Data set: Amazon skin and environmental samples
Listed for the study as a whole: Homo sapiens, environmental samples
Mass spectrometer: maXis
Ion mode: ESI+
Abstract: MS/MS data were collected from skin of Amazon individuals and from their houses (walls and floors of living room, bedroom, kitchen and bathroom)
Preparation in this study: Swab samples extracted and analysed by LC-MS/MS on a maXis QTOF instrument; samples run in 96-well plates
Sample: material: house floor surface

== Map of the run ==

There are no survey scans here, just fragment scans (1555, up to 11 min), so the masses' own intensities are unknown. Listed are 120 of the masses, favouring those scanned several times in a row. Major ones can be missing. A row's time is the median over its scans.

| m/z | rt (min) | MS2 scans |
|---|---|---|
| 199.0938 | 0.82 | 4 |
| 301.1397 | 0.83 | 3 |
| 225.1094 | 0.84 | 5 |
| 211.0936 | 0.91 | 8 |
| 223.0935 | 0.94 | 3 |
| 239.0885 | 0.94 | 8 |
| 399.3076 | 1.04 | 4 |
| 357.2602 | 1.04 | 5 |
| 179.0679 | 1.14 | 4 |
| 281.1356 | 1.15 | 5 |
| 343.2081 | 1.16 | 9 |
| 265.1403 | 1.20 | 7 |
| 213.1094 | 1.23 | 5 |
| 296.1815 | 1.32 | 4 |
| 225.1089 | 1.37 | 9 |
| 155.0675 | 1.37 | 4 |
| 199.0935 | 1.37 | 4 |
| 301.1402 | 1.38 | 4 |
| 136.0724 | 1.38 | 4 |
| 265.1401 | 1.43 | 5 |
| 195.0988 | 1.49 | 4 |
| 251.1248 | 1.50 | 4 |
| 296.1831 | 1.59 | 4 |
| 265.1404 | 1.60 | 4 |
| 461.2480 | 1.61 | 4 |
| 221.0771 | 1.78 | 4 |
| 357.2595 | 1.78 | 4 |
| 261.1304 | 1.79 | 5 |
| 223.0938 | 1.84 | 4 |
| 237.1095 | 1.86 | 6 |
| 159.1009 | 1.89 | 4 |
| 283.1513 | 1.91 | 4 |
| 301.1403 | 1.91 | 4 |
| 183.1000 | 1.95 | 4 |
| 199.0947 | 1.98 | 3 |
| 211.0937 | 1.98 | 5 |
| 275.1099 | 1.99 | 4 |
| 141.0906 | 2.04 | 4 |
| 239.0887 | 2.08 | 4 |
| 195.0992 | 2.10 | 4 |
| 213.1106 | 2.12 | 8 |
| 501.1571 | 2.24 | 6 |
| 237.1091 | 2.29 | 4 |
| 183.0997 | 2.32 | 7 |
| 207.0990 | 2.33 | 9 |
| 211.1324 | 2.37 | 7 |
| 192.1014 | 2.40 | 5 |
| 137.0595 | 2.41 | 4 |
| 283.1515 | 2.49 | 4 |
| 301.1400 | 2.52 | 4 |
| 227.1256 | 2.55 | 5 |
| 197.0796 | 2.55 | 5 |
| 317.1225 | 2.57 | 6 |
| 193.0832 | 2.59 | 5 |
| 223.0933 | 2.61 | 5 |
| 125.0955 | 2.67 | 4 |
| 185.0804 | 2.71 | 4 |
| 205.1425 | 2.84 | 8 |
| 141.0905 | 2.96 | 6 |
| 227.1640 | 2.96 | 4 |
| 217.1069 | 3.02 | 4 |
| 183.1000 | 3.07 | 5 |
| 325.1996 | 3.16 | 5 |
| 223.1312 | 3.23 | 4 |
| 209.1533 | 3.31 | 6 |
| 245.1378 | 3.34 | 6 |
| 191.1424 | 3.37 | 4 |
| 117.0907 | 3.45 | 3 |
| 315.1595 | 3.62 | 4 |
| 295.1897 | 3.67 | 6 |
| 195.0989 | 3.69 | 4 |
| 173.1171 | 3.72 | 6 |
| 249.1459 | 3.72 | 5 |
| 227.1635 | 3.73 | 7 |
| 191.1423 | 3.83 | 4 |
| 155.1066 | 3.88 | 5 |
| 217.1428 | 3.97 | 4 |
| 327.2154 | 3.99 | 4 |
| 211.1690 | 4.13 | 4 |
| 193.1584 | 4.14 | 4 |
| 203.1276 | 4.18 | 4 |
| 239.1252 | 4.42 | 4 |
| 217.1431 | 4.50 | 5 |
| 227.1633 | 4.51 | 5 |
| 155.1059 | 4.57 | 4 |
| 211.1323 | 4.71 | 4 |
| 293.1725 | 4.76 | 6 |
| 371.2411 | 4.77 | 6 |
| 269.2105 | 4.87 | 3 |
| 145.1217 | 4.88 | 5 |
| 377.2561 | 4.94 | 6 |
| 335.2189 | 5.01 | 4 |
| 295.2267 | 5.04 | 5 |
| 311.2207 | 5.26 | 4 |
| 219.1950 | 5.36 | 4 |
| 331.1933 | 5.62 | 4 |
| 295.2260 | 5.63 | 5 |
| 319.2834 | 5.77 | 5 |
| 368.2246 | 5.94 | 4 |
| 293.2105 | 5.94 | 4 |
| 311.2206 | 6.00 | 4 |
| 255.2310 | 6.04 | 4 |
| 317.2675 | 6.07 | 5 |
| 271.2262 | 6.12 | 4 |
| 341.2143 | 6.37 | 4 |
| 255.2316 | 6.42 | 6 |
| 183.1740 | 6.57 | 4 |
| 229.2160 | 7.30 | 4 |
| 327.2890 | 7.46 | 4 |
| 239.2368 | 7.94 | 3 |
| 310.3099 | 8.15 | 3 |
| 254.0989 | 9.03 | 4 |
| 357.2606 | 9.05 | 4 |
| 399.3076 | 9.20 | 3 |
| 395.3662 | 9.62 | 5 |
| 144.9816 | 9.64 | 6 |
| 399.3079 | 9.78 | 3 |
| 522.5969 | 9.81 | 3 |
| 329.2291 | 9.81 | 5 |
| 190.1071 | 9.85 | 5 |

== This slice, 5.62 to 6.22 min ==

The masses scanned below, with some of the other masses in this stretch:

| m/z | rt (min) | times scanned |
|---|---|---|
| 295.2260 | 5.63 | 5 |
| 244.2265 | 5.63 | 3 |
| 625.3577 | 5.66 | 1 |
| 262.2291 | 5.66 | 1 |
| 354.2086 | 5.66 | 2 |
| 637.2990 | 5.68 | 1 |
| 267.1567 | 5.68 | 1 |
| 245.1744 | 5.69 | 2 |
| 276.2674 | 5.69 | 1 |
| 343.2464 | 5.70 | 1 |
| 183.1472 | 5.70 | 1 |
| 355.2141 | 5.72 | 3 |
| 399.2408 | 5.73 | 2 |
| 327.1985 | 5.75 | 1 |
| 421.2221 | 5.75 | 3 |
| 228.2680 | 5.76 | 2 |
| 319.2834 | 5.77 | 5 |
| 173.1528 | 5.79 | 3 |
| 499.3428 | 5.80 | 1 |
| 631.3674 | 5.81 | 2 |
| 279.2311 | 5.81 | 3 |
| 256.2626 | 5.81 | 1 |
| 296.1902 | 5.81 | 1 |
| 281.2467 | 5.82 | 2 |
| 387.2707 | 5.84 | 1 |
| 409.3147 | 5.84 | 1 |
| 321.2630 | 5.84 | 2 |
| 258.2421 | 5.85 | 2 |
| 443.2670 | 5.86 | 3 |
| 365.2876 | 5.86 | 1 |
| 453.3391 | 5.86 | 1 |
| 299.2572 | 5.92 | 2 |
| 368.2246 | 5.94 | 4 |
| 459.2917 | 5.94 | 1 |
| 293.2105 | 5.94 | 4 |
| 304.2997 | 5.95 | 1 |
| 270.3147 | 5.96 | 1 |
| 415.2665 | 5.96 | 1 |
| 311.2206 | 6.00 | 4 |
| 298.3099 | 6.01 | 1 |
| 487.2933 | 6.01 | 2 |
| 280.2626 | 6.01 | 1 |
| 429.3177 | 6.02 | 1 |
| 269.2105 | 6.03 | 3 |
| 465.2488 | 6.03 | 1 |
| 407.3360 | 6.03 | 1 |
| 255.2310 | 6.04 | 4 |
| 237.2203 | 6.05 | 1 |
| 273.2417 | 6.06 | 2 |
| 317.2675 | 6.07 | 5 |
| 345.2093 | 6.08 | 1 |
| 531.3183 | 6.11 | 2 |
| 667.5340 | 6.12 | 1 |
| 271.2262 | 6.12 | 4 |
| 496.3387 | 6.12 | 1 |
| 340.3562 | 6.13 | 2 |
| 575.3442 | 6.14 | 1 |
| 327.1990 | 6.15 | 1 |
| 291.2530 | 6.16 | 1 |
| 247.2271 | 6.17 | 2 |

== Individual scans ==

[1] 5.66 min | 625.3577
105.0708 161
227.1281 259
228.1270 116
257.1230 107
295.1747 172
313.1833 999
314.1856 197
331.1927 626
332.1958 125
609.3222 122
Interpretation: Ion formula probably C33H53O11+. This scan alone may not settle the call.

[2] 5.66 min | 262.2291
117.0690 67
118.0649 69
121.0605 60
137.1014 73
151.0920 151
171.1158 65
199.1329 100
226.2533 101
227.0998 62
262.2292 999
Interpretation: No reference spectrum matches. No formula scored well. Fragments with one fitting formula: 118.0649 C8H8N+.

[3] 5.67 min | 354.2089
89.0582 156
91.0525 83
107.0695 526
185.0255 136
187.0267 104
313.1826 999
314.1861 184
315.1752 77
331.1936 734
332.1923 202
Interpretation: Ion formula probably C22H28NO3+. This scan alone may not settle the call.

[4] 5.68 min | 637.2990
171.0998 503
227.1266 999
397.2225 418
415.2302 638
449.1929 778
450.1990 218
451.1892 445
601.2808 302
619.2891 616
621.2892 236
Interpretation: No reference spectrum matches. No formula scored well. Precursor loses H2O to 619.2891.

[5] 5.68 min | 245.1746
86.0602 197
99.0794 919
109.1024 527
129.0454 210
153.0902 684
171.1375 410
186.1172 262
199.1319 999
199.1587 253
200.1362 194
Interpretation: Likely formula C13H24O4 ([M+H]+, ion C13H25O4+). Some main peaks are unassigned, so the spectrum may be mixed.

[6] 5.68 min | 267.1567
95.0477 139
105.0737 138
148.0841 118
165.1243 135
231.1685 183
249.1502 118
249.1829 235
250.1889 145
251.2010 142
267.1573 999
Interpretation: Ion formula probably C13H24NaO4+. This ion alone may not settle the call.

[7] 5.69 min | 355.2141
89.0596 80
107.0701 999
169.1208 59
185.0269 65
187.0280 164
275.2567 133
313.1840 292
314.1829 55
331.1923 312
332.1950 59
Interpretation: Tentatively 2-(2-dodecoxyethoxy)ethyl hydrogen sulfate, CCCCCCCCCCCCOCCOCCOS(=O)(=O)O or a related isomer (C16H34O6S, [M+H]+). Class: Organic sulfuric acids and derivatives.
Peak formulas, by exact mass:
m/z 275.2567 C16H35O3+ (loss of SO3)
m/z 187.0280 C4H11O6S+
m/z 107.0701 C4H11O3+
m/z 89.0596 C4H9O2+

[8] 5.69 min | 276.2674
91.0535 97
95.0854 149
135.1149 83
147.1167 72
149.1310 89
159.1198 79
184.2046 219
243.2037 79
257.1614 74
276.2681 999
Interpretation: Ion formula probably C19H34N+. This scan alone may not settle the call.

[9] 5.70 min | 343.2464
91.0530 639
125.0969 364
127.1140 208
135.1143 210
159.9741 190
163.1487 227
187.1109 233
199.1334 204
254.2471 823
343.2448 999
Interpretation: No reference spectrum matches. No formula scored well. Fragments with one fitting formula: 163.1487 C12H19+, 125.0969 C8H13O+.

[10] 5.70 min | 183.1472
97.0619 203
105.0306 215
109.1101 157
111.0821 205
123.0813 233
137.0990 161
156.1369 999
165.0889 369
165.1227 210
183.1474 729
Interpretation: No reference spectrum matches. No formula scored well. Precursor loses HCN to 156.1369.

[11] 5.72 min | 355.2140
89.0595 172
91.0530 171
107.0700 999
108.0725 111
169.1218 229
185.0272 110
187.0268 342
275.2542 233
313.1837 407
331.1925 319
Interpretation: Tentatively 2-(2-dodecoxyethoxy)ethyl hydrogen sulfate, CCCCCCCCCCCCOCCOCCOS(=O)(=O)O or a related isomer (C16H34O6S, [M+H]+).
Peak formulas, by exact mass:
m/z 187.0268 C4H11O6S+
m/z 169.1218 C10H17O2+
m/z 107.0700 C4H11O3+
m/z 89.0595 C4H9O2+

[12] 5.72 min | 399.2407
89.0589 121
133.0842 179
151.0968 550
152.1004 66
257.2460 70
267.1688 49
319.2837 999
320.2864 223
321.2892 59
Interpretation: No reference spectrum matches. No formula scored well. Precursor loses SO3 to 319.2837. Fragments with one fitting formula: 89.0589 C4H9O2+.

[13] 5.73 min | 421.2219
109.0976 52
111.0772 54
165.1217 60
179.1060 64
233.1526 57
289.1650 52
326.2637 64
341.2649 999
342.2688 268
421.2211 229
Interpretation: Ion formula probably C18H38NaO7S+. This scan alone may not settle the call.
Structure candidates for C18H38O7S [M+Na]+, most likely first:
2-[2-(2-dodecoxyethoxy)ethoxy]ethyl hydrogen sulfate, CCCCCCCCCCCCOCCOCCOCCOS(=O)(=O)O 0.30
none of these 0.70
Peak formulas, by exact mass:
m/z 421.2211 C18H38NaO7S+ (precursor)
m/z 341.2649 C18H38NaO4+ (loss of SO3)
m/z 233.1526 C15H21O2+
m/z 179.1060 C11H15O2+
m/z 111.0772 C5H12NaO+

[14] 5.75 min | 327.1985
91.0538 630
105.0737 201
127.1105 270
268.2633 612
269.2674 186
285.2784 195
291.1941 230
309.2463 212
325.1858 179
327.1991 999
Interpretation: Ion formula probably C18H31O3S+. This scan alone may not settle the call.

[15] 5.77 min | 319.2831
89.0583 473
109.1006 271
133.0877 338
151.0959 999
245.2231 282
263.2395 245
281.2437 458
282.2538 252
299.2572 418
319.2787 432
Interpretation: Ion formula C18H39O4+; adduct and structure open. This scan alone may not settle the call.

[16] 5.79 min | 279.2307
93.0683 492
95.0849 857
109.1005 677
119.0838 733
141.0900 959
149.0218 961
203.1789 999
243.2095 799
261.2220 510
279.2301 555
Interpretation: Ion formula probably C18H31O2+.

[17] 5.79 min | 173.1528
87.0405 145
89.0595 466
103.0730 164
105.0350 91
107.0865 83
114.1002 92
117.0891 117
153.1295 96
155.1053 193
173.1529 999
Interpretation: Ion formula probably C10H21O2+. This scan alone may not settle the call.

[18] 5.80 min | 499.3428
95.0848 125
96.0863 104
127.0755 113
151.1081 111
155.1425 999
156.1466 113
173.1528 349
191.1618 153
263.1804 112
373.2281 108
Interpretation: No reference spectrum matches. No formula scored well. Fragments with one fitting formula: 95.0848 C7H11+.

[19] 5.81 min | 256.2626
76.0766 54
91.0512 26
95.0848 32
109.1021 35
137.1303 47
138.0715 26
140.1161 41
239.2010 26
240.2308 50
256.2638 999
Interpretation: Ion formula probably C16H34NO+.

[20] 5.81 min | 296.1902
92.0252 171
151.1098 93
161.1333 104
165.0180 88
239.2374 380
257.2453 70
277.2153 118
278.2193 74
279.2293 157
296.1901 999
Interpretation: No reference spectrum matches. No formula scored well. Fragments with one fitting formula: 161.1333 C12H17+.

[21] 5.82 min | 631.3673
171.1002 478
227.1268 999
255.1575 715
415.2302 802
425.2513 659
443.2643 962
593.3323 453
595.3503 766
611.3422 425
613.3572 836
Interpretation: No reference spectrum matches. No formula scored well. Precursor loses H2O to 613.3572.

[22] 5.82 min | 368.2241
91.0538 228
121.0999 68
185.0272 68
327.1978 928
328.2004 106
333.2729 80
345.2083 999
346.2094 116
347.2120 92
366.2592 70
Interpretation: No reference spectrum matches. No formula scored well. Fragments with one fitting formula: 91.0538 C7H7+. Commonly read as 91.0538 (benzyl or tropylium), though other structures fit.

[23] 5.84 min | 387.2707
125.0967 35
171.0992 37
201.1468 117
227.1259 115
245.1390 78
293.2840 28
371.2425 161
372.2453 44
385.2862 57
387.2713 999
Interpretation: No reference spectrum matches. No formula scored well. Fragments with one fitting formula: 125.0967 C8H13O+.

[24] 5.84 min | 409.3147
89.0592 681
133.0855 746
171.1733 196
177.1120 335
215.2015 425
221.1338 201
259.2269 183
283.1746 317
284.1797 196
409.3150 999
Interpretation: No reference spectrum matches. Tentative formulas, best first: C21H45O7+ 0.24. Fragments with one fitting formula: 89.0592 C4H9O2+. Commonly read as 89.0592 (polyethylene glycol unit), though other structures fit.

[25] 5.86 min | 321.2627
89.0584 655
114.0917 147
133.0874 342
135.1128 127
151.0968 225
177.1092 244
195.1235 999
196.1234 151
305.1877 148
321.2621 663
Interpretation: Ion formula probably C17H37O5+. This scan alone may not settle the call.

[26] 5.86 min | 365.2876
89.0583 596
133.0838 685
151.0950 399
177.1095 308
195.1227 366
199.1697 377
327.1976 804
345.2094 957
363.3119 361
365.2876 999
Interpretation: Ion formula probably C19H41O6+. This scan alone may not settle the call. Some main peaks are unassigned, so the spectrum may be mixed.

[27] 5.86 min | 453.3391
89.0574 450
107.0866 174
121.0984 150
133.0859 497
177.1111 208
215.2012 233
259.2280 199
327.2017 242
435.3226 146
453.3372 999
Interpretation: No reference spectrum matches. No formula scored well. Fragments with one fitting formula: 107.0866 C8H11+.

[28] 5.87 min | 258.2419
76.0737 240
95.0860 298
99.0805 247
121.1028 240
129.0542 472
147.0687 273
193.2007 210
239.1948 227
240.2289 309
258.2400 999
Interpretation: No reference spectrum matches. No formula scored well.

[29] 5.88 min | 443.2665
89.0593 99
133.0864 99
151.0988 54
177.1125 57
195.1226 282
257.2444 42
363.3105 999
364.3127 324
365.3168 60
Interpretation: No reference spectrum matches. No formula scored well. Precursor loses SO3 to 363.3105. Fragments with one fitting formula: 133.0864 C6H13O3+, 89.0593 C4H9O2+.

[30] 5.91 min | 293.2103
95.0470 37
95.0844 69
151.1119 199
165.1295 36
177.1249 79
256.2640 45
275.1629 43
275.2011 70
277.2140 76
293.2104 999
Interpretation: Ion formula C18H29O3+; adduct and structure open. This scan alone may not settle the call.

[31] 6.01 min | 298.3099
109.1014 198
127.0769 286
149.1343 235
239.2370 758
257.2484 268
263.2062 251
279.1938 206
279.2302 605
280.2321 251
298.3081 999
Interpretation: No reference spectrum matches. No formula scored well. Precursor loses C3H9N to 239.2370.

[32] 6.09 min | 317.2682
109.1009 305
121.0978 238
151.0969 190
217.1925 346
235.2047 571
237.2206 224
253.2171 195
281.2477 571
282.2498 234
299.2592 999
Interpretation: Ion formula probably C18H37O4+.
Peak formulas, by exact mass:
m/z 299.2592 C18H35O3+ (loss of H2O)
m/z 281.2477 C18H33O2+ (loss of 2 H2O)
m/z 253.2171 C16H29O2+
m/z 237.2206 C16H29O+
m/z 235.2047 C16H27O+
m/z 151.0969 C6H15O4+
m/z 109.1009 C8H13+

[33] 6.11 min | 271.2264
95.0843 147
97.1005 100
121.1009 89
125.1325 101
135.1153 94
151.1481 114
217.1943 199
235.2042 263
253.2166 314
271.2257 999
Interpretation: Ion formula C16H31O3+; adduct and structure open.
Peak formulas, by exact mass:
m/z 271.2257 C16H31O3+ (precursor)
m/z 253.2166 C16H29O2+ (loss of H2O)
m/z 235.2042 C16H27O+ (loss of 2 H2O)
m/z 217.1943 C16H25+ (loss of 3 H2O)
m/z 151.1481 C11H19+
m/z 125.1325 C9H17+
m/z 121.1009 C9H13+
m/z 97.1005 C7H13+

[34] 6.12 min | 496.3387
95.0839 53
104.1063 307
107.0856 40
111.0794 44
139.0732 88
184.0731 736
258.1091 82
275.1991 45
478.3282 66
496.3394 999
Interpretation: Fragments are those of a lysophosphatidylcholine. Mass fits LPC 16:0, C24H50NO7P, as [M+H]+.
Peak formulas, by exact mass:
m/z 496.3394 C24H51NO7P+ (precursor)
m/z 478.3282 C24H49NO6P+ (loss of H2O)
m/z 258.1091 C8H21NO6P+
m/z 184.0731 C5H15NO4P+
m/z 111.0794 C7H11O+
m/z 107.0856 C8H11+
m/z 104.1063 C5H14NO+

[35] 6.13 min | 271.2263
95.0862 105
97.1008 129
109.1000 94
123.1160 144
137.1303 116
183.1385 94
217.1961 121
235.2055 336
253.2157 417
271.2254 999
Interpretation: Ion formula probably C16H31O3+.
Peak formulas, by exact mass:
m/z 271.2254 C16H31O3+ (precursor)
m/z 253.2157 C16H29O2+ (loss of H2O)
m/z 235.2055 C16H27O+ (loss of 2 H2O)
m/z 217.1961 C16H25+ (loss of 3 H2O)
m/z 183.1385 C11H19O2+ (loss of C5H12O)
m/z 123.1160 C9H15+
m/z 97.1008 C7H13+
m/z 95.0862 C7H11+

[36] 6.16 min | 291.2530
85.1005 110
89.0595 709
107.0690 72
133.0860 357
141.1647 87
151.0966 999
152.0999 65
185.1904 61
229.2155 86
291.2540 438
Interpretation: Likely formula C16H34O4 ([M+H]+, ion C16H35O4+). Class: Organooxygen compounds.
Peak formulas, by exact mass:
m/z 291.2540 C16H35O4+ (precursor)
m/z 229.2155 C14H29O2+ (loss of C2H6O2)
m/z 185.1904 C12H25O+
m/z 151.0966 C6H15O4+
m/z 141.1647 C10H21+
m/z 85.1005 C6H13+

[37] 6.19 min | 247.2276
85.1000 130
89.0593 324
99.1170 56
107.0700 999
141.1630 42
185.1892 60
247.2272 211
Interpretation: Ion formula C14H31O3+; adduct and structure open. Class: Organooxygen compounds. May be an in-source fragment.
Peak formulas, by exact mass:
m/z 247.2272 C14H31O3+ (precursor)
m/z 185.1892 C12H25O+ (loss of C2H6O2)
m/z 141.1630 C10H21+
m/z 107.0700 C4H11O3+
m/z 99.1170 C7H15+

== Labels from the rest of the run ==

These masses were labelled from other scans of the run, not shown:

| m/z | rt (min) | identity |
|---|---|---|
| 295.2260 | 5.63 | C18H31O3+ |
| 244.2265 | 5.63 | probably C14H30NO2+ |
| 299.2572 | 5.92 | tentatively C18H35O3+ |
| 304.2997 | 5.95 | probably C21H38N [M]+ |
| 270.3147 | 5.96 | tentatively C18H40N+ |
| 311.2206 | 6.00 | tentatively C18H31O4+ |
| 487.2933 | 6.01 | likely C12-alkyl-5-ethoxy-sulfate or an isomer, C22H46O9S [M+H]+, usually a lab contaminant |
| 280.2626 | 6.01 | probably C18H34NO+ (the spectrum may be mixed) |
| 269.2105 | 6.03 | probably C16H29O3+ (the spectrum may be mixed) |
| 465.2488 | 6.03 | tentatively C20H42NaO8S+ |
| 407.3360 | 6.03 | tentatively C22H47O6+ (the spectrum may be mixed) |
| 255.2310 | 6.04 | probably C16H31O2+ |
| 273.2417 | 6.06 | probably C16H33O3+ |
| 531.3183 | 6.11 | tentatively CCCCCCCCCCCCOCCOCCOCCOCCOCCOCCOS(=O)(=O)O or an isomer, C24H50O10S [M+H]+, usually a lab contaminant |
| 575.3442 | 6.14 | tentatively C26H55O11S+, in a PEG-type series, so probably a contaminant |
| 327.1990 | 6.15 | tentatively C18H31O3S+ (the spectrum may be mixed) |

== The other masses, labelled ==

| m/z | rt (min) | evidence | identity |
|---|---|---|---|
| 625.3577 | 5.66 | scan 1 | tentatively C33H53O11+ |
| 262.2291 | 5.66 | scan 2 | no label |
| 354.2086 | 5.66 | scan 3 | tentatively C22H28NO3+ |
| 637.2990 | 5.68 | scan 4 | no label |
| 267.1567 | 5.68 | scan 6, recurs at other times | tentatively C13H24NaO4+ (perhaps background, or a peak's tail) |
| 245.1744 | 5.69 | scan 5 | probably C13H24O4 [M+H]+ (the spectrum may be mixed) |
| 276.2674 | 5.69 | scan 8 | tentatively C19H34N+ |
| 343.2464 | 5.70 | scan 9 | no label |
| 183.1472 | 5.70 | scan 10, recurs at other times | no label (perhaps background, or a peak's tail) |
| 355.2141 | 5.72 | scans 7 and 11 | tentatively 2-(2-dodecoxyethoxy)ethyl hydrogen sulfate or an isomer, C16H34O6S [M+H]+, usually a lab contaminant |
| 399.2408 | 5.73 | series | likely an ethoxylated polymer, in a series with steps of C2H4O |
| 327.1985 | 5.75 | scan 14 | tentatively C18H31O3S+ |
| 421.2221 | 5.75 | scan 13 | tentatively C18H38NaO7S+ |
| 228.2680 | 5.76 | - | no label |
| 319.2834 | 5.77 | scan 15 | probably C18H39O4+ |
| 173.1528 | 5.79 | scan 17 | tentatively C10H21O2+ |
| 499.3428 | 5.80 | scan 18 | no label |
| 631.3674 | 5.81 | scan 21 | no label |
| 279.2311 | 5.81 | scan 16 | tentatively C18H31O2+ |
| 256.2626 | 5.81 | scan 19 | tentatively C16H34NO+ |
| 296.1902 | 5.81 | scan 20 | no label |
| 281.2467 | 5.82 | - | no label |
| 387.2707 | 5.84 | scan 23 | no label |
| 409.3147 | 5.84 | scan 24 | no label |
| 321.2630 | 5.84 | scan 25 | tentatively C17H37O5+ |
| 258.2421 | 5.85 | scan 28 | no label |
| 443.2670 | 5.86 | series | likely an ethoxylated polymer, in a series with steps of C2H4O |
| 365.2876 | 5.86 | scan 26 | tentatively C19H41O6+ (the spectrum may be mixed) |
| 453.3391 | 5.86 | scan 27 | no label |
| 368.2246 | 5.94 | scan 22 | no label |
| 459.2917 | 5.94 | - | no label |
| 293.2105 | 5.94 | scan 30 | probably C18H29O3+ |
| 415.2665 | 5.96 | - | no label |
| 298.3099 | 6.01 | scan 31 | no label |
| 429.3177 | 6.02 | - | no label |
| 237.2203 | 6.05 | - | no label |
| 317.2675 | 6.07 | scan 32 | tentatively C18H37O4+ |
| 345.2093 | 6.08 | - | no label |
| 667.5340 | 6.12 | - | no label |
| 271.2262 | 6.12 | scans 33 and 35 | C16H31O3+ |
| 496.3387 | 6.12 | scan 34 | LPC 16:0, C24H50NO7P [M+H]+ |
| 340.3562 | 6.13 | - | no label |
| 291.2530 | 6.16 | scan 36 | probably C16H34O4 [M+H]+ |
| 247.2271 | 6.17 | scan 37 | C14H31O3+ |